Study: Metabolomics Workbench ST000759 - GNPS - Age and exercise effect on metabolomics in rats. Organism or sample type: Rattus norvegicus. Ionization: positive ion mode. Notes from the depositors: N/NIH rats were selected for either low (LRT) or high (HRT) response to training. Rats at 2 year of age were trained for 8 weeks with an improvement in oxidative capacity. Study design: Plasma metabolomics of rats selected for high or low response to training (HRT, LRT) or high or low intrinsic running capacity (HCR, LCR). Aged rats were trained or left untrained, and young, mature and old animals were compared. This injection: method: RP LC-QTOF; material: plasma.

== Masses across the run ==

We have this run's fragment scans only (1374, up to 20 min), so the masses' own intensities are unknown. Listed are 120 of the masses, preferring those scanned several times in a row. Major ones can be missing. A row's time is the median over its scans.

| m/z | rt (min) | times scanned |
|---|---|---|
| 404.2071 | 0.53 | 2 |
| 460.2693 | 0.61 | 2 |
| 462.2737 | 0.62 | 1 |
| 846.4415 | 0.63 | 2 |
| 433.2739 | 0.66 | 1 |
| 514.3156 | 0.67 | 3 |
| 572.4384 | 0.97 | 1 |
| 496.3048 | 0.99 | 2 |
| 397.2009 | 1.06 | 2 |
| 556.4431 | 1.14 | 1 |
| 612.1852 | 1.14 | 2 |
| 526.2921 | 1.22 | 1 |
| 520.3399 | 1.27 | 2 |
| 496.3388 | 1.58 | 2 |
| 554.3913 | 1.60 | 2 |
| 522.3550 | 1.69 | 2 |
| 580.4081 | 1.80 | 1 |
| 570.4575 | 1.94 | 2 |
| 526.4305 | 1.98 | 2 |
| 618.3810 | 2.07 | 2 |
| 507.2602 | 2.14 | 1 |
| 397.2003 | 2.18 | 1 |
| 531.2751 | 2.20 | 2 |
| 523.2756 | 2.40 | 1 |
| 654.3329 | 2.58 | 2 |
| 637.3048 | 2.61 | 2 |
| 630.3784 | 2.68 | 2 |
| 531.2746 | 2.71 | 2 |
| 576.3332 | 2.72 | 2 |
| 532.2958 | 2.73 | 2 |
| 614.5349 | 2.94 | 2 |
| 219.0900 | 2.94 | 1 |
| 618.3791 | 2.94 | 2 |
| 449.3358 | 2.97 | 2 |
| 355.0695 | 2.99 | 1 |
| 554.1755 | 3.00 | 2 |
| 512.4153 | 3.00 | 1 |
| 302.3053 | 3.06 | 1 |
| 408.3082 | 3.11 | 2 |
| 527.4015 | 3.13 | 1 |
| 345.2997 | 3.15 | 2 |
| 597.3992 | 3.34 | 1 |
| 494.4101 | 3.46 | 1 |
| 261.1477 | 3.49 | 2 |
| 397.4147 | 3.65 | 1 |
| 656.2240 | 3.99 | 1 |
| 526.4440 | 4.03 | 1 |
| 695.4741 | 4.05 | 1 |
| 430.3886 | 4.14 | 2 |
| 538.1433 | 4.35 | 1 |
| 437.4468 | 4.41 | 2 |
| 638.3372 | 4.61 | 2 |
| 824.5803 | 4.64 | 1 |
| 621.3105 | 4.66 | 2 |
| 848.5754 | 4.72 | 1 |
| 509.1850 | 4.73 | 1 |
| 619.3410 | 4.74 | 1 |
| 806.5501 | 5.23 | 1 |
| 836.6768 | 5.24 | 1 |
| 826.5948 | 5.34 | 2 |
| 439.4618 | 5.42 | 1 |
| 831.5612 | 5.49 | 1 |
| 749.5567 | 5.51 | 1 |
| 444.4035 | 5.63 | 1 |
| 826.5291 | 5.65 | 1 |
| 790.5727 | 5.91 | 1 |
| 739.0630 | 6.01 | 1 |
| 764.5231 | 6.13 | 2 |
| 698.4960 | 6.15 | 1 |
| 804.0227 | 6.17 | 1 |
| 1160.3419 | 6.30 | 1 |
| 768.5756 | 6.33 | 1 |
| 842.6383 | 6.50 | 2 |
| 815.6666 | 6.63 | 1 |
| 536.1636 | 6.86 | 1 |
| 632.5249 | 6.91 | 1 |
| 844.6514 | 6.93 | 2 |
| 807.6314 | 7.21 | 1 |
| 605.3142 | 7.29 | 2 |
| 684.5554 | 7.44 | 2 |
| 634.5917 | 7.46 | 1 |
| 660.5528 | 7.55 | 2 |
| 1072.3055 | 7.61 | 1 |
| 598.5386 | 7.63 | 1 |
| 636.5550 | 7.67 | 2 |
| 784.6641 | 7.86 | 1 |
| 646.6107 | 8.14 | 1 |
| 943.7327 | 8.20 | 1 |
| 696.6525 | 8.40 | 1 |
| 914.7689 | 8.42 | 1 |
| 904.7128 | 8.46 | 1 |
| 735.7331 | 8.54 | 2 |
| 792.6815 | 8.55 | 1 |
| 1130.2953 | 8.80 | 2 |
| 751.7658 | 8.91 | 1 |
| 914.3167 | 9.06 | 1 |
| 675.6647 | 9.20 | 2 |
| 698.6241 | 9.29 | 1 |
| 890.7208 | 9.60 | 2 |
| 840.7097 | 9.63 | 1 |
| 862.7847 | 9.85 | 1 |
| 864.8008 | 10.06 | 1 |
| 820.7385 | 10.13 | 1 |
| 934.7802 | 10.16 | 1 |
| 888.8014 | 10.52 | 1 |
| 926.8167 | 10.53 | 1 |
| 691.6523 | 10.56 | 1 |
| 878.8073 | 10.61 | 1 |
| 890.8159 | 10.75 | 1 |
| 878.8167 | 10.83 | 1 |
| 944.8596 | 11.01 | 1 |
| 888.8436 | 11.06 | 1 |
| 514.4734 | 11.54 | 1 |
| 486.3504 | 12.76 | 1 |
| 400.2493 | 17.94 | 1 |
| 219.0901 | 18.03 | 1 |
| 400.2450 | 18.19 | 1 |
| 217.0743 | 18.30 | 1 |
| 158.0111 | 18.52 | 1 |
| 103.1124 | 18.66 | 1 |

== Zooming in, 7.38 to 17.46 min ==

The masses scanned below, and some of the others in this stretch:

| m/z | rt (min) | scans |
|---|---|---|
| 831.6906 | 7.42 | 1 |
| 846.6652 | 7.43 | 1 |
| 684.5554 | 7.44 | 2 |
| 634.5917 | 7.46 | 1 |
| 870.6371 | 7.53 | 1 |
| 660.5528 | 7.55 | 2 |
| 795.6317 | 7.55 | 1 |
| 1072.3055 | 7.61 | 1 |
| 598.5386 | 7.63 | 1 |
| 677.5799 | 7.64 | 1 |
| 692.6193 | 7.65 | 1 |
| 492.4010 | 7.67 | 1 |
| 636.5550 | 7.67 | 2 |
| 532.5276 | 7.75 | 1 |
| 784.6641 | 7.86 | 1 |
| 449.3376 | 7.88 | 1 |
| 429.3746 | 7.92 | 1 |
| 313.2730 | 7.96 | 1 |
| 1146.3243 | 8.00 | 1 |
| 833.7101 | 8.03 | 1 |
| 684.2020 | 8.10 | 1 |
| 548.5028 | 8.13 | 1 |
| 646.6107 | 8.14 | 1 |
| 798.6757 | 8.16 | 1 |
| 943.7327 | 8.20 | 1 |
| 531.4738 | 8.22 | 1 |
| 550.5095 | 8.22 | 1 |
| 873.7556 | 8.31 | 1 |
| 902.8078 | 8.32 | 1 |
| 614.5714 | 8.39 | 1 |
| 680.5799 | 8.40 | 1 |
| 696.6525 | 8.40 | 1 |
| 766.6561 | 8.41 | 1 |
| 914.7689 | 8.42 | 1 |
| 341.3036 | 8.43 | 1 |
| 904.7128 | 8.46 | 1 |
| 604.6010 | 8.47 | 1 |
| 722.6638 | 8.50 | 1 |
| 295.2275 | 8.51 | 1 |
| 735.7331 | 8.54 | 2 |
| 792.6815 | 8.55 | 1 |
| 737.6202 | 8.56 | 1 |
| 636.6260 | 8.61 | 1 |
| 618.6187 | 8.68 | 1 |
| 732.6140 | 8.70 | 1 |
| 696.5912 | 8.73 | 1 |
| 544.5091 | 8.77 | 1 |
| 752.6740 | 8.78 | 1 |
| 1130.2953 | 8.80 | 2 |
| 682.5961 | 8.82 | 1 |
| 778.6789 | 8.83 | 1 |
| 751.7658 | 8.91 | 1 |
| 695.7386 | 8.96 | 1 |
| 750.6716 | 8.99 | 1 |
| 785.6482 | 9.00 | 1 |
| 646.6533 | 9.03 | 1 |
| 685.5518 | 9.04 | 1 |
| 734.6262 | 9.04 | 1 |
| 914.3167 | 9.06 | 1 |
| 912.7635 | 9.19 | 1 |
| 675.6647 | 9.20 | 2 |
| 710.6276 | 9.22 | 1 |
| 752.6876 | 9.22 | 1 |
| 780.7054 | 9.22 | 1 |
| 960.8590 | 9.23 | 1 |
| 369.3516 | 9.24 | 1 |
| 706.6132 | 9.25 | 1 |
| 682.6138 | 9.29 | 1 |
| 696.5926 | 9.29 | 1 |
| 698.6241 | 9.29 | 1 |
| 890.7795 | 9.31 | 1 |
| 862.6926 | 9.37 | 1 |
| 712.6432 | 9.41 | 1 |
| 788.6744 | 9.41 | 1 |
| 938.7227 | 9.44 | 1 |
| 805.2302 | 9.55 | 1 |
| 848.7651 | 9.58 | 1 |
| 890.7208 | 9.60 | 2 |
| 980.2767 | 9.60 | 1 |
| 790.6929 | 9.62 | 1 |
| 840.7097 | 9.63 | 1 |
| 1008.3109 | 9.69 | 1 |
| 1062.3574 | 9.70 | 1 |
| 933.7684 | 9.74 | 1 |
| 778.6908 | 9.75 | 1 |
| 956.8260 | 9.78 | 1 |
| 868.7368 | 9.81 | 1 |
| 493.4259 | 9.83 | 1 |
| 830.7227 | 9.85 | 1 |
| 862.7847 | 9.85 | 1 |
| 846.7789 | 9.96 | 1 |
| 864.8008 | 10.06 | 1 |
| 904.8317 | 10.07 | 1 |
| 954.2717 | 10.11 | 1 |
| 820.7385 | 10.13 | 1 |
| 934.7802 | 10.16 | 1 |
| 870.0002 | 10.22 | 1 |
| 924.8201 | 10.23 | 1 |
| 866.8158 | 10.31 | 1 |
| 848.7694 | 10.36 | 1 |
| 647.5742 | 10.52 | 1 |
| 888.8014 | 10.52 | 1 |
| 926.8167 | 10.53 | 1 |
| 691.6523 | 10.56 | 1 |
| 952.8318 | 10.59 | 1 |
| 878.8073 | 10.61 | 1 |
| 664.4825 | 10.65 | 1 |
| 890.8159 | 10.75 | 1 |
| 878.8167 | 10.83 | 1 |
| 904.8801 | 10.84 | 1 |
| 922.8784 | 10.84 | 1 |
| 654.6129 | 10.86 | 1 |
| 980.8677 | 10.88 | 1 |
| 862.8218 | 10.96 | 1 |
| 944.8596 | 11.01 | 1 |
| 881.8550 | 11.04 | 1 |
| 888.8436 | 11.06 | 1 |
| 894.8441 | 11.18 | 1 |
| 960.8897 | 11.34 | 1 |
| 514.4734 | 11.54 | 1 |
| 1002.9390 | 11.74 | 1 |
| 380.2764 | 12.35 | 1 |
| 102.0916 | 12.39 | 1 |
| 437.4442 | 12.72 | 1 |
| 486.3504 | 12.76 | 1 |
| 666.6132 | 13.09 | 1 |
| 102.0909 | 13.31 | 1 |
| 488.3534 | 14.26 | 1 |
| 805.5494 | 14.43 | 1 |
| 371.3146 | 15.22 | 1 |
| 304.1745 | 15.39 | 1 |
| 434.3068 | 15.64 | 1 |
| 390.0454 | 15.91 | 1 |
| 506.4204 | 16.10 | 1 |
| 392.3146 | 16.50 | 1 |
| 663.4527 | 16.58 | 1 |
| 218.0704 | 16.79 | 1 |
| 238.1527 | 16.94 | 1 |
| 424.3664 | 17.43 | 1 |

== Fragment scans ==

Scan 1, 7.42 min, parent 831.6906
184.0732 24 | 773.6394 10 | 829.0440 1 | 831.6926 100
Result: Likely formula C47H95N2O7P ([M+H]+, ion C47H96N2O7P+). A better scan would help confirm this. Estimated probability 0.84.
Peak assignments: 184.0732: C5H15NO4P+ | 773.6394: C45H90O7P+ loss of C2H6N2 | 831.6926: precursor

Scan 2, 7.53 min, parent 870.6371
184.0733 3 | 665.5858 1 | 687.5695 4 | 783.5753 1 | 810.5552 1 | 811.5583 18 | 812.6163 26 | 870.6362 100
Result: Tentative composition C47H94KNO8P+. This ion alone may not settle the call.

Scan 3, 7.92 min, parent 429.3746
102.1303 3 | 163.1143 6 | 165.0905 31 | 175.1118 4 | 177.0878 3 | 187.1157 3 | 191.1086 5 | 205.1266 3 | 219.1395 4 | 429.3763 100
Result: Composition C29H49O2+; not identified further. A better scan would help confirm this. Estimated probability 0.96.
Peak assignments: 165.0905: C10H13O2+ | 175.1118: C12H15O+ | 219.1395: C14H19O2+ | 429.3763: precursor

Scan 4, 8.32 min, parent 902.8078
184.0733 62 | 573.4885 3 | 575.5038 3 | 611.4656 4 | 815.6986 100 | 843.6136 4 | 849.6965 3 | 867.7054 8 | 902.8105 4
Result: Likely formula C52H105N2O6P ([M+NH4]+, ion C52H109N3O6P+). Estimated probability 0.71.
Peak assignments: 815.6986: C47H96N2O6P+ loss of C5H13N | 902.8105: precursor

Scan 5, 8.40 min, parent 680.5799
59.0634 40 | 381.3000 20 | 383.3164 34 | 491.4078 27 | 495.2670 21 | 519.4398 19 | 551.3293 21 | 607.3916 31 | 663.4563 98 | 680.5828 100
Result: Lipid: TG 38:2 (C41H74O6, [M+NH4]+). Only the total of carbons and double bonds is known.
Peak assignments: 381.3000: C23H41O4+ | 383.3164: C23H43O4+ | 491.4078: C31H55O4+ | 519.4398: C33H59O4+ | 680.5828: precursor

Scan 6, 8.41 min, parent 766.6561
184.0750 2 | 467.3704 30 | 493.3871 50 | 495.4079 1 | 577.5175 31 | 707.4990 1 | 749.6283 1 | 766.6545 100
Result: Tentative composition C46H88NO7+.
Peak assignments: 493.3871: C30H53O5+ | 577.5175: C37H69O4+ | 766.6545: precursor

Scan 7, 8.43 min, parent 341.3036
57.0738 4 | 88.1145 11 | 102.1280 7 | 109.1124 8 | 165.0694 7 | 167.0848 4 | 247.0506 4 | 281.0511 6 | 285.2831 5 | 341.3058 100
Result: Tentative composition C21H41O3+. Possibly formed in the source.

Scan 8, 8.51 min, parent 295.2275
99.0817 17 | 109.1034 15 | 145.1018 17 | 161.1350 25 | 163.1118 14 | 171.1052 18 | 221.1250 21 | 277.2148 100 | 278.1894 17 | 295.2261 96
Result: Composition C18H31O3+; not identified further.

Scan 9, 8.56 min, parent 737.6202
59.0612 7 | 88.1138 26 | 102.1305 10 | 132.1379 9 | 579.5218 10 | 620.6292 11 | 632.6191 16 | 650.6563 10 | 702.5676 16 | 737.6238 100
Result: By mass alone: 132.1379 C7H18NO+, 59.0612 C2H7N2+. No confident formula. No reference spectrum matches.

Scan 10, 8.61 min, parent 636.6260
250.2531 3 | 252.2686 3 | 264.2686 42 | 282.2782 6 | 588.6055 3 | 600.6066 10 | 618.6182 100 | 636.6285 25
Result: Level 3: Cer 18:1;O2/23:0 | C41H81NO3 | [M+H]+.
Peak assignments: 264.2686: C18H34N+ | 282.2782: C18H36NO+ | 600.6066: C41H78NO+ loss of 2 H2O | 618.6182: C41H80NO2+ loss of H2O | 636.6285: precursor

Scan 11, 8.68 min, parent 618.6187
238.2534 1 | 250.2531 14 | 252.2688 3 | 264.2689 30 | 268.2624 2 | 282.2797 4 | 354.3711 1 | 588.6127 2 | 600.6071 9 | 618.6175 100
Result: Elutes with scan 10, and together they fit one molecule, C41H81NO3, as [M+H]+ there and [M+H-H2O]+ here. The ion is then C41H80NO2+.
Peak assignments: 250.2531: C17H32N+ | 252.2688: C17H34N+ | 264.2689: C18H34N+ | 282.2797: C18H36NO+ | 588.6127: C40H78NO+ loss of CH2O | 600.6071: C41H78NO+ loss of H2O | 618.6175: precursor

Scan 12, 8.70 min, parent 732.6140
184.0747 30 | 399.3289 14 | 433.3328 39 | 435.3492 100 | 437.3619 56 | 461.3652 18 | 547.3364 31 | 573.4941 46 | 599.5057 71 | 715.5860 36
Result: triacylglycerol; TG 42:4; C45H78O6; [M+NH4]+.
Peak assignments: 399.3289: C27H43O2+ | 433.3328: C27H45O4+ | 435.3492: C27H47O4+ | 437.3619: C27H49O4+ | 461.3652: C29H49O4+ | 599.5057: C39H67O4+ | 715.5860: C45H79O6+ loss of NH3

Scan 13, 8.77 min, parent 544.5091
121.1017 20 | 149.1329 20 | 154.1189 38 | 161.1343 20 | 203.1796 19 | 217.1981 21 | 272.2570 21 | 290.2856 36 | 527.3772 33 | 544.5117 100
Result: By mass alone: 149.1329 C11H17+, 121.1017 C9H13+. No confident formula. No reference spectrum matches.

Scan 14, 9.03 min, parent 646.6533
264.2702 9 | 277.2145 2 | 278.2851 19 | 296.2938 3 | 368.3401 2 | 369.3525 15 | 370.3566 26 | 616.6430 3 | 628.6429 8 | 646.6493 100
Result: Tentative composition C43H84NO2+. Estimated probability 0.73.
Peak assignments: 264.2702: C18H34N+ | 278.2851: C19H36N+ | 296.2938: C19H38NO+ | 616.6430: C42H82NO+ loss of CH2O | 628.6429: C43H82NO+ loss of H2O | 646.6493: precursor

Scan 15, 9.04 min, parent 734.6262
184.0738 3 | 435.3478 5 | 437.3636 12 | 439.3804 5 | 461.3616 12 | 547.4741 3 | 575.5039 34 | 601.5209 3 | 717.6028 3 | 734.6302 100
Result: Level 3: TG 42:3 | C45H80O6 | [M+NH4]+. Only the total of carbons and double bonds is known.
Peak assignments: 435.3478: C27H47O4+ | 437.3636: C27H49O4+ | 439.3804: C27H51O4+ | 461.3616: C29H49O4+ | 547.4741: C35H63O4+ | 575.5039: C37H67O4+ | 601.5209: C39H69O4+ | 717.6028: C45H81O6+ loss of NH3 | 734.6302: precursor

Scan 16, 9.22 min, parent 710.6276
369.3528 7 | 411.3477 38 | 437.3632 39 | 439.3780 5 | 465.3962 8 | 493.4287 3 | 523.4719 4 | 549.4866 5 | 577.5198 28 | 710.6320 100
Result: [M+NH4]+ of TG 40:1, C43H80O6 (rule-based lipid annotation). Only the total of carbons and double bonds is known.
Peak assignments: 369.3528: C27H45+ | 411.3477: C25H47O4+ | 437.3632: C27H49O4+ | 439.3780: C27H51O4+ | 465.3962: C29H53O4+ | 493.4287: C31H57O4+ | 523.4719: C33H63O4+ | 549.4866: C35H65O4+ | 577.5198: C37H69O4+ | 710.6320: precursor

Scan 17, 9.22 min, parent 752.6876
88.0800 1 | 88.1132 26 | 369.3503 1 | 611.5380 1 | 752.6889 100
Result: By mass alone: 88.1132 C5H14N+. Candidate ion formulas, none certain: C50H90NO3+ 0.29. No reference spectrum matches.

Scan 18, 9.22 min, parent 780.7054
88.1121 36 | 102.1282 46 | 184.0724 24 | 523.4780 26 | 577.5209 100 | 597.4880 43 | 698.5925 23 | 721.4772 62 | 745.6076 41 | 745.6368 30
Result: Tentative composition C48H94NO6+.

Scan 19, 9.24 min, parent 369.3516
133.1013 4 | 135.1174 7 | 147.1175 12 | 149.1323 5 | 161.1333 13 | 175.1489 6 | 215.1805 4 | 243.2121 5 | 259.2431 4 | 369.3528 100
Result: Composition C27H45+; not identified further. Estimated probability 1.00. Class: Steroids and steroid derivatives.
Peak assignments: 133.1013: C10H13+ | 135.1174: C10H15+ | 147.1175: C11H15+ | 149.1323: C11H17+ | 161.1333: C12H17+ | 175.1489: C13H19+ | 215.1805: C16H23+ | 243.2121: C18H27+ | 259.2431: C19H31+ | 369.3528: precursor

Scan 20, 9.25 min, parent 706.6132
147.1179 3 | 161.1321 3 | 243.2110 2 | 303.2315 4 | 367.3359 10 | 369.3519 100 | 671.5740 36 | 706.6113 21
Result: Lipid CE 20:4;O (C47H76O3, [M+NH4]+); chains and positions are not fixed. Estimated probability 0.99.
Peak assignments: 367.3359: C27H43+ | 369.3519: C27H45+ | 671.5740: C47H75O2+ loss of H2O + NH3 | 706.6113: precursor

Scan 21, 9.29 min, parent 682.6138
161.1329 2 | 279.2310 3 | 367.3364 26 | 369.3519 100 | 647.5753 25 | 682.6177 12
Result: Lipid CE 18:2;O (C45H76O3, [M+NH4]+); chains and positions are not fixed. Estimated probability 0.96.
Peak assignments: 367.3364: C27H43+ | 369.3519: C27H45+ | 647.5753: C45H75O2+ loss of H2O + NH3 | 682.6177: precursor

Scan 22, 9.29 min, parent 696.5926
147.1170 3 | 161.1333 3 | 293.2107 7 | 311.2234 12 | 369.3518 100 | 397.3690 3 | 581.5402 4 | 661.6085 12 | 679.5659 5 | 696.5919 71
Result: Likely formula C45H74O4 ([M+NH4]+, ion C45H78NO4+). Estimated probability 0.98. Class: Steroids and steroid derivatives.
Peak assignments: 293.2107: C18H29O3+ | 311.2234: C18H31O4+ | 369.3518: C27H45+ | 679.5659: C45H75O4+ loss of NH3 | 696.5919: precursor

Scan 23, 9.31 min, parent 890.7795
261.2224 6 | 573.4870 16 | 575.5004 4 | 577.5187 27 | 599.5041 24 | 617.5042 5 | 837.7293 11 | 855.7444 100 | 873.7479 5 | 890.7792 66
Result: Likely formula C55H100O7 ([M+NH4]+, ion C55H104NO7+). Estimated probability 0.99.
Peak assignments: 261.2224: C18H29O+ | 573.4870: C37H65O4+ | 577.5187: C37H69O4+ | 855.7444: C55H99O6+ loss of H2O + NH3 | 890.7792: precursor

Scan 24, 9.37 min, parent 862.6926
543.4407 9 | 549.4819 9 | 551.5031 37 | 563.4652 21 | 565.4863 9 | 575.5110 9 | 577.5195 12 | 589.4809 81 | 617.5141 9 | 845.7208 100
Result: Composition C55H92NO6+; not identified further. Estimated probability 0.94.
Peak assignments: 543.4407: C35H59O4+ | 551.5031: C35H67O4+ | 563.4652: C35H63O5+ | 565.4863: C35H65O5+ | 577.5195: C37H69O4+ | 589.4809: C37H65O5+ | 617.5141: C39H69O5+

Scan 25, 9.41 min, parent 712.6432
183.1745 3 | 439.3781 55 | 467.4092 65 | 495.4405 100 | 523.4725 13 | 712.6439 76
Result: [M+NH4]+ of TG 40:0, C43H82O6 (rule-based lipid annotation). Sum composition; the individual chains are not resolved.
Peak assignments: 439.3781: C27H51O4+ | 467.4092: C29H55O4+ | 495.4405: C31H59O4+ | 523.4725: C33H63O4+ | 712.6439: precursor

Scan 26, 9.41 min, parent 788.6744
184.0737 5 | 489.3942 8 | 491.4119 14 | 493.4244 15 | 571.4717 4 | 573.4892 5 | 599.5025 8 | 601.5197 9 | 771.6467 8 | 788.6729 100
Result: triacylglycerol; TG 46:4; C49H86O6; [M+NH4]+.
Peak assignments: 489.3942: C31H53O4+ | 491.4119: C31H55O4+ | 493.4244: C31H57O4+ | 571.4717: C37H63O4+ | 573.4892: C37H65O4+ | 599.5025: C39H67O4+ | 601.5197: C39H69O4+ | 788.6729: precursor

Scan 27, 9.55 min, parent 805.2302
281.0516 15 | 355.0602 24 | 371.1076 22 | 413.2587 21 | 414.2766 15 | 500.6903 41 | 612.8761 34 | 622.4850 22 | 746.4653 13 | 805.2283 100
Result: Reads as siloxane background ion. A better scan would help confirm this. Estimated probability 0.86.

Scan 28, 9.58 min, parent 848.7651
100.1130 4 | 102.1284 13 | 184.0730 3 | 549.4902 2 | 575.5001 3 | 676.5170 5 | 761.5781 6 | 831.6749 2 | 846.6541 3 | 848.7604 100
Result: By mass alone: 102.1284 C6H16N+, 100.1130 C6H14N+. No confident formula. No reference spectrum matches.

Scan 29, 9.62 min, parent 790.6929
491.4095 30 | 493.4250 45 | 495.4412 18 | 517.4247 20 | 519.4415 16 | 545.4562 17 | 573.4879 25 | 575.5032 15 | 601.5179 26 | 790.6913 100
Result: Lipid: TG 46:3 (C49H88O6, [M+NH4]+). Sum composition; the individual chains are not resolved.
Peak assignments: 491.4095: C31H55O4+ | 493.4250: C31H57O4+ | 495.4412: C31H59O4+ | 517.4247: C33H57O4+ | 519.4415: C33H59O4+ | 545.4562: C35H61O4+ | 573.4879: C37H65O4+ | 575.5032: C37H67O4+ | 601.5179: C39H69O4+ | 790.6913: precursor

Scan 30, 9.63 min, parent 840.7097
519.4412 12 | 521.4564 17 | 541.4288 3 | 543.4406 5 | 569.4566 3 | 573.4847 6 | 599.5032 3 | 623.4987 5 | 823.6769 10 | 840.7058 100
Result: Level 3: TG 50:6 | C53H90O6 | [M+NH4]+.
Peak assignments: 519.4412: C33H59O4+ | 521.4564: C33H61O4+ | 541.4288: C35H57O4+ | 543.4406: C35H59O4+ | 569.4566: C37H61O4+ | 599.5032: C39H67O4+ | 840.7058: precursor

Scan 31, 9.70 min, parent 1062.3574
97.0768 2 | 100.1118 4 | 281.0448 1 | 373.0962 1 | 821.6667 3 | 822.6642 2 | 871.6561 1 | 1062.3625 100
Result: By mass alone: 100.1118 C6H14N+, 97.0768 C5H9N2+. No confident formula. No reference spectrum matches.

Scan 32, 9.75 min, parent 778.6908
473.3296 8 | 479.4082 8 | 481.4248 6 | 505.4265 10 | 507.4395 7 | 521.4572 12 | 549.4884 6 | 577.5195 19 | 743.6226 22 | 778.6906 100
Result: Composition C48H92NO6+; not identified further. Estimated probability 1.00. Class: Glycerolipids.
Peak assignments: 479.4082: C30H55O4+ | 481.4248: C30H57O4+ | 505.4265: C32H57O4+ | 507.4395: C32H59O4+ | 521.4572: C33H61O4+ | 549.4884: C35H65O4+ | 577.5195: C37H69O4+ | 778.6906: precursor

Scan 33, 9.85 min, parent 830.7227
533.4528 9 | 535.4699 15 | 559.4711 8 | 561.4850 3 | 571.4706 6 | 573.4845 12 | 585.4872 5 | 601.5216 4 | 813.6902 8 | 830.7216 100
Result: Composition C52H96NO6+; not identified further.

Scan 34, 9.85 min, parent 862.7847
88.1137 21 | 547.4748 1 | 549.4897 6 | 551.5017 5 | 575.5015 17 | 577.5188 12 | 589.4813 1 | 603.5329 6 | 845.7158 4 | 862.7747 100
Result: Composition C54H104NO6+; not identified further. Estimated probability 0.98. Class: Glycerolipids.
Peak assignments: 549.4897: C35H65O4+ | 551.5017: C35H67O4+ | 575.5015: C37H67O4+ | 577.5188: C37H69O4+ | 603.5329: C39H71O4+

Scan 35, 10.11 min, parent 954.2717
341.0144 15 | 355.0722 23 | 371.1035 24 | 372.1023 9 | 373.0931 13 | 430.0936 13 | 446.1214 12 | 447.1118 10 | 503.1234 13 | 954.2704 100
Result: Reads as siloxane background ion. Estimated probability 0.95.

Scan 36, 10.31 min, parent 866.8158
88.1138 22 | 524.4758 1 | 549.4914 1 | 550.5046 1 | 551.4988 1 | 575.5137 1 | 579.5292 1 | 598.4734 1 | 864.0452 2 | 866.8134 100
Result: Tentative composition C54H108NO6+.

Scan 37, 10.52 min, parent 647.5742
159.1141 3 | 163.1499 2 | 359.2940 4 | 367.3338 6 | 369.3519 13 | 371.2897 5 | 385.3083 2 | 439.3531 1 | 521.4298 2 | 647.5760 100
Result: Likely the lipid CE 18:3 (C45H74O2, [M+H]+).

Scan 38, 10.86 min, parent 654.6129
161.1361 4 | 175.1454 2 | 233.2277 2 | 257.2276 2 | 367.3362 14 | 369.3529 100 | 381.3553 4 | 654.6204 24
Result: Tentative composition C42H81NNaO2+. This ion alone may not settle the call. Much of the strong signal is not assigned to this ion.

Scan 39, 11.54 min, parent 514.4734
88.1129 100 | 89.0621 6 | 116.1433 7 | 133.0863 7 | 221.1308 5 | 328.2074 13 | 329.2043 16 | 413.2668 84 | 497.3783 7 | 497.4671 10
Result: By mass alone: 116.1433 C7H18N+, 88.1129 C5H14N+. No confident formula. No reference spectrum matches.

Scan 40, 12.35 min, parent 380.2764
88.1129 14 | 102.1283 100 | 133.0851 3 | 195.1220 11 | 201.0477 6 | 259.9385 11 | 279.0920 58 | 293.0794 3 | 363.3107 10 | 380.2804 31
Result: By mass alone: 102.1283 C6H16N+, 88.1129 C5H14N+. No confident formula. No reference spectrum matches.

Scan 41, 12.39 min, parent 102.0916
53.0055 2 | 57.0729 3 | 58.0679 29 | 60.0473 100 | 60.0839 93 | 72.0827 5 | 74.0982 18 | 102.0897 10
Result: Tentative composition C5H12NO+. Much of the strong signal is not assigned to this ion.

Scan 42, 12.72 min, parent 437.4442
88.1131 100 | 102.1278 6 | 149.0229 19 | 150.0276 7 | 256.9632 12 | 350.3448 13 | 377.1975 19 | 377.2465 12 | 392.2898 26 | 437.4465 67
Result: By mass alone: 102.1278 C6H16N+, 88.1131 C5H14N+. Candidate ion formulas, none certain: C28H57N2O+ 0.09. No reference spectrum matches.

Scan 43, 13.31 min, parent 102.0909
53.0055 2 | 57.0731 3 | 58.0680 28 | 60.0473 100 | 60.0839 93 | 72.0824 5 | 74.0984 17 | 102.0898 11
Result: Tentative composition C5H12NO+. Much of the strong signal is not assigned to this ion.

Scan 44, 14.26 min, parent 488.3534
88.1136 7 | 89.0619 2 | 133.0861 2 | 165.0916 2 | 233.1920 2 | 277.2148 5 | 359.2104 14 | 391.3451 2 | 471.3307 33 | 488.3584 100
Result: Losses from the precursor: NH3 to 471.3307. No confident formula. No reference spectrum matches.

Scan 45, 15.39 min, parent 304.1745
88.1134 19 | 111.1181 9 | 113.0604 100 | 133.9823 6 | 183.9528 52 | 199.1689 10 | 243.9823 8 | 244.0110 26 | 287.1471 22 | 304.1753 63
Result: By mass alone: 113.0604 C6H9O2+, 111.1181 C8H15+. No confident formula. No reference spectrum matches.

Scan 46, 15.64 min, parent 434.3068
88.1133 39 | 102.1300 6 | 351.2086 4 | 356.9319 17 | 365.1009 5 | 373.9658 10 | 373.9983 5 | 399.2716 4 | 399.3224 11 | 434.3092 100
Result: Losses from the precursor: H2O + NH3 to 399.2716. By mass alone: 88.1133 C5H14N+. No confident formula. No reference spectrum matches.

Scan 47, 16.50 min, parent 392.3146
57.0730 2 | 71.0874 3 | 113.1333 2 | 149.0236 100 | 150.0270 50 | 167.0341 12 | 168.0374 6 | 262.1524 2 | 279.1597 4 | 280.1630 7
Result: Tentative composition C24H42NO3+. The call may need more than this one scan. Estimated probability 0.71.
Peak assignments: 149.0236: C8H5O3+

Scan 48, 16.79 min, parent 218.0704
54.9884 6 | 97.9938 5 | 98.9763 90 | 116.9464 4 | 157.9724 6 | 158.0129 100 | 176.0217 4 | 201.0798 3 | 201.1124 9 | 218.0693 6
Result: Probably not a sample metabolite as such: calcium adduct ion, CaC7H16NO4+. Estimated probability 0.62.

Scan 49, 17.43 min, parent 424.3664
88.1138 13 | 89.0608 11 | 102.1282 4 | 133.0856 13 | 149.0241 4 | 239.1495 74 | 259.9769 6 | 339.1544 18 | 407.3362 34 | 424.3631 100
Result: Tentative composition C22H50NO6+. Estimated probability 0.53.
Chance of each structure for C22H46O6 [M+NH4]+: Laureth-5, CCCCCCCCCCCCOCCOCCOCCOCCOCCO: 0.19 | none of these: 0.81
Peak assignments: 239.1495: C10H23O6+ | 407.3362: C22H47O6+ loss of NH3 | 424.3631: precursor

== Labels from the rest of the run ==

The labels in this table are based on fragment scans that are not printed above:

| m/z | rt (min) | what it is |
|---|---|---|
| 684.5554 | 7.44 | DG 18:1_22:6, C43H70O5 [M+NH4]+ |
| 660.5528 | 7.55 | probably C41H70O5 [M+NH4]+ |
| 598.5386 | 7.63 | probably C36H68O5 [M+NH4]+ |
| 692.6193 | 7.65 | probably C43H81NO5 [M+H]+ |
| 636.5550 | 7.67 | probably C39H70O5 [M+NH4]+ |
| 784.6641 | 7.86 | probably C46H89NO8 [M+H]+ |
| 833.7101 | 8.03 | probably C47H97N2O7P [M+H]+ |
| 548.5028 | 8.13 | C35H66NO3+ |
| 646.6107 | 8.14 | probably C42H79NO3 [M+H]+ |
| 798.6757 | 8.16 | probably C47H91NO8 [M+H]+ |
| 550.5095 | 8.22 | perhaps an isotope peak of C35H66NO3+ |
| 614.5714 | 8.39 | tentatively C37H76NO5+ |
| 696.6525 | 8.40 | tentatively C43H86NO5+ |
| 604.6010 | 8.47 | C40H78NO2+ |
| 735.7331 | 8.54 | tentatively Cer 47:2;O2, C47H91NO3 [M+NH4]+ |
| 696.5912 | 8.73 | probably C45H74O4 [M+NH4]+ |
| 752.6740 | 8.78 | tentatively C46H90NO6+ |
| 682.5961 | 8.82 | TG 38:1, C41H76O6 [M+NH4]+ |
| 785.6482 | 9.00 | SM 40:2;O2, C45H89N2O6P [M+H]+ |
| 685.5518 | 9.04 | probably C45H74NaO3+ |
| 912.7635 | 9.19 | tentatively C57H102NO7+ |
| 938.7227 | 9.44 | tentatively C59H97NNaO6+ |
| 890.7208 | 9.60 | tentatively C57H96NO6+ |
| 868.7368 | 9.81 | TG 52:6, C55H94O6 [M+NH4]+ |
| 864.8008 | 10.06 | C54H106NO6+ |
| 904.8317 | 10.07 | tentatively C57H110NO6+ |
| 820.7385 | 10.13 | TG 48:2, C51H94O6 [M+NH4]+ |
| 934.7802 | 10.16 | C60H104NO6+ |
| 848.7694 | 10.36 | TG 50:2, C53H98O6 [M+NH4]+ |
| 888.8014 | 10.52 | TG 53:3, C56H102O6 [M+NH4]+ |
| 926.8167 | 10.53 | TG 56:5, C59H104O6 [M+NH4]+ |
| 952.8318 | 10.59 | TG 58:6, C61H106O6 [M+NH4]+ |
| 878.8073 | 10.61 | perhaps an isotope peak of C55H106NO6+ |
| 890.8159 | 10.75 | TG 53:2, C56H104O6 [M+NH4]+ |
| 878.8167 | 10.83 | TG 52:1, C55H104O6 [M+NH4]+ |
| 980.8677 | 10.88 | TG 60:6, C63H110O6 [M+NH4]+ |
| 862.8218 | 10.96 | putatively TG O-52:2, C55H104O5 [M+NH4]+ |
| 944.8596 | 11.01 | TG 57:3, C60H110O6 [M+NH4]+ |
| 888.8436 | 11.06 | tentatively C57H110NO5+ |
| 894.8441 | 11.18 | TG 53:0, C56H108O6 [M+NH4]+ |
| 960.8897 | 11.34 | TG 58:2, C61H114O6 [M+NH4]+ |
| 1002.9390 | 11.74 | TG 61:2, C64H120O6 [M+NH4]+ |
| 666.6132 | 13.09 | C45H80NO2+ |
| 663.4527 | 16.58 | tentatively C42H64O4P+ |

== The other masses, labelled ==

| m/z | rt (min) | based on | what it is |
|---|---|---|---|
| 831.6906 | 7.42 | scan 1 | probably C47H95N2O7P [M+H]+ |
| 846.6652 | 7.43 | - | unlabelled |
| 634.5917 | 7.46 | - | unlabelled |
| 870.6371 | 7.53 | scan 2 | tentatively C47H94KNO8P+ |
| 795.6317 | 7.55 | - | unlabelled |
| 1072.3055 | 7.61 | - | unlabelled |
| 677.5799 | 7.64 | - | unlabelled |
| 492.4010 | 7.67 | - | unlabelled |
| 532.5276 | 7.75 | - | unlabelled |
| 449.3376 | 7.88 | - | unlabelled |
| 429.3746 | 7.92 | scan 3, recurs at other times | probably C29H49O2+ (perhaps background, or a peak's tail) |
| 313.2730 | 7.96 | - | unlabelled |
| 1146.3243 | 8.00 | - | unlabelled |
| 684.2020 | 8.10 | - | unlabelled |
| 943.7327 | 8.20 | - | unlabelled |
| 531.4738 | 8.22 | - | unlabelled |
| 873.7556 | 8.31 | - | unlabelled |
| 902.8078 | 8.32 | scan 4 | probably C52H105N2O6P [M+NH4]+ |
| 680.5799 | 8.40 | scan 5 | TG 38:2, C41H74O6 [M+NH4]+ |
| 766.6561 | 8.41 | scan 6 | tentatively C46H88NO7+ |
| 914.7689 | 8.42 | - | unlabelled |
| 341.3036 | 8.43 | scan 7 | tentatively C21H41O3+ |
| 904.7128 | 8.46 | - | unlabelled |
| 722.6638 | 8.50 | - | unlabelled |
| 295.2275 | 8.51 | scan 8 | probably C18H31O3+ |
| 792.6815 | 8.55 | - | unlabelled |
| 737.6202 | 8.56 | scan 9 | unlabelled |
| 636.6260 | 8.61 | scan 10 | Cer 18:1;O2/23:0, C41H81NO3 [M+H]+ |
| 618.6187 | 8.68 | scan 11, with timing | probably [M+H-H2O]+ of the molecule that gives 636.6260 (Cer 18:1;O2/23:0) |
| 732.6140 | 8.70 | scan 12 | TG 42:4, C45H78O6 [M+NH4]+ |
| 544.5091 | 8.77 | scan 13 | unlabelled |
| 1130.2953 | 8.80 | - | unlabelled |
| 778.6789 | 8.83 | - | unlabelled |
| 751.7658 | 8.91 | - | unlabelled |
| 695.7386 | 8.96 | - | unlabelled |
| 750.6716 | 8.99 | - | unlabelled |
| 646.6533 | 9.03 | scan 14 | tentatively C43H84NO2+ |
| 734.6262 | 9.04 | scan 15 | TG 42:3, C45H80O6 [M+NH4]+ |
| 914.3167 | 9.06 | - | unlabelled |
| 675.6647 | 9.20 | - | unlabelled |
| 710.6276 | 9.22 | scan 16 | TG 40:1, C43H80O6 [M+NH4]+ |
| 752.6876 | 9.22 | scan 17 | unlabelled |
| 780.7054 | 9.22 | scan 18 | tentatively C48H94NO6+ |
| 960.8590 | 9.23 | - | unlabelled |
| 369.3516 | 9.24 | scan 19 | C27H45+ |
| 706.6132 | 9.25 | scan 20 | CE 20:4;O, C47H76O3 [M+NH4]+ |
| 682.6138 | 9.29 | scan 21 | CE 18:2;O, C45H76O3 [M+NH4]+ |
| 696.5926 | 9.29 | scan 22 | probably C45H74O4 [M+NH4]+ |
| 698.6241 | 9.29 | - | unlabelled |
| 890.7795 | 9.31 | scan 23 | probably C55H100O7 [M+NH4]+ |
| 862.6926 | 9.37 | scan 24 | C55H92NO6+ |
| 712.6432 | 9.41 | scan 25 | TG 40:0, C43H82O6 [M+NH4]+ |
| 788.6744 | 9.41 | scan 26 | TG 46:4, C49H86O6 [M+NH4]+ |
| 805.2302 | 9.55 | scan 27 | probably a siloxane background ion |
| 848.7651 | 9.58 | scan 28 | unlabelled |
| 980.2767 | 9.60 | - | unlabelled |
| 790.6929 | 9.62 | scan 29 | TG 46:3, C49H88O6 [M+NH4]+ |
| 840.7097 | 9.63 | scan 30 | TG 50:6, C53H90O6 [M+NH4]+ |
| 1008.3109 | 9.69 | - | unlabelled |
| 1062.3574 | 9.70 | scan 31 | unlabelled |
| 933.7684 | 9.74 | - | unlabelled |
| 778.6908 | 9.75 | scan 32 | C48H92NO6+ |
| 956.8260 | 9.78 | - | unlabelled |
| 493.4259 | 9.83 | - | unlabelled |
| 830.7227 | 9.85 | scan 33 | probably C52H96NO6+ |
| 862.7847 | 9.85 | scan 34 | C54H104NO6+ |
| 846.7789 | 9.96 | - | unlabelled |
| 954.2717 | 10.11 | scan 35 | probably a siloxane background ion |
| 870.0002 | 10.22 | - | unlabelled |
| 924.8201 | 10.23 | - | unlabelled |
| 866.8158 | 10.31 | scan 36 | tentatively C54H108NO6+ |
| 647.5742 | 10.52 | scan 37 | likely CE 18:3, C45H74O2 [M+H]+ |
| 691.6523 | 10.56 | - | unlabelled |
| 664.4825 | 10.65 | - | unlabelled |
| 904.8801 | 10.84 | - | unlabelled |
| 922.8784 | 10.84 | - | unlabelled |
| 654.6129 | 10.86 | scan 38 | tentatively C42H81NNaO2+ (the spectrum may be mixed) |
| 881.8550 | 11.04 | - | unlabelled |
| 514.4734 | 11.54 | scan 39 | unlabelled |
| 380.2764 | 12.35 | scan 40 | unlabelled |
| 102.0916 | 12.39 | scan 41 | tentatively C5H12NO+ (the spectrum may be mixed) |
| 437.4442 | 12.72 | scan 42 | unlabelled |
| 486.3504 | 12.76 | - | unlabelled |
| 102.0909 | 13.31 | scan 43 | tentatively C5H12NO+ (the spectrum may be mixed) |
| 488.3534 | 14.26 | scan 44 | unlabelled |
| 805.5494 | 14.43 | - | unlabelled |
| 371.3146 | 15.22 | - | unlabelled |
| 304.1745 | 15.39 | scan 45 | unlabelled |
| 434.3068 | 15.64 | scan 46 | unlabelled |
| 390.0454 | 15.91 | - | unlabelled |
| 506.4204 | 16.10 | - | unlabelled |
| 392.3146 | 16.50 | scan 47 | tentatively C24H42NO3+ |
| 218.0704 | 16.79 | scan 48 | probably a calcium adduct ion |
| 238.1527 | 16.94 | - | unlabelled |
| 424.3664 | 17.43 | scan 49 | tentatively C22H50NO6+ |

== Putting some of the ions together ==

- At 8.61 min, 2 masses probably come from one molecule, Cer 18:1;O2/23:0 (C41H81NO3): 636.6260 [M+H]+ and 618.6187 [M+H-H2O]+.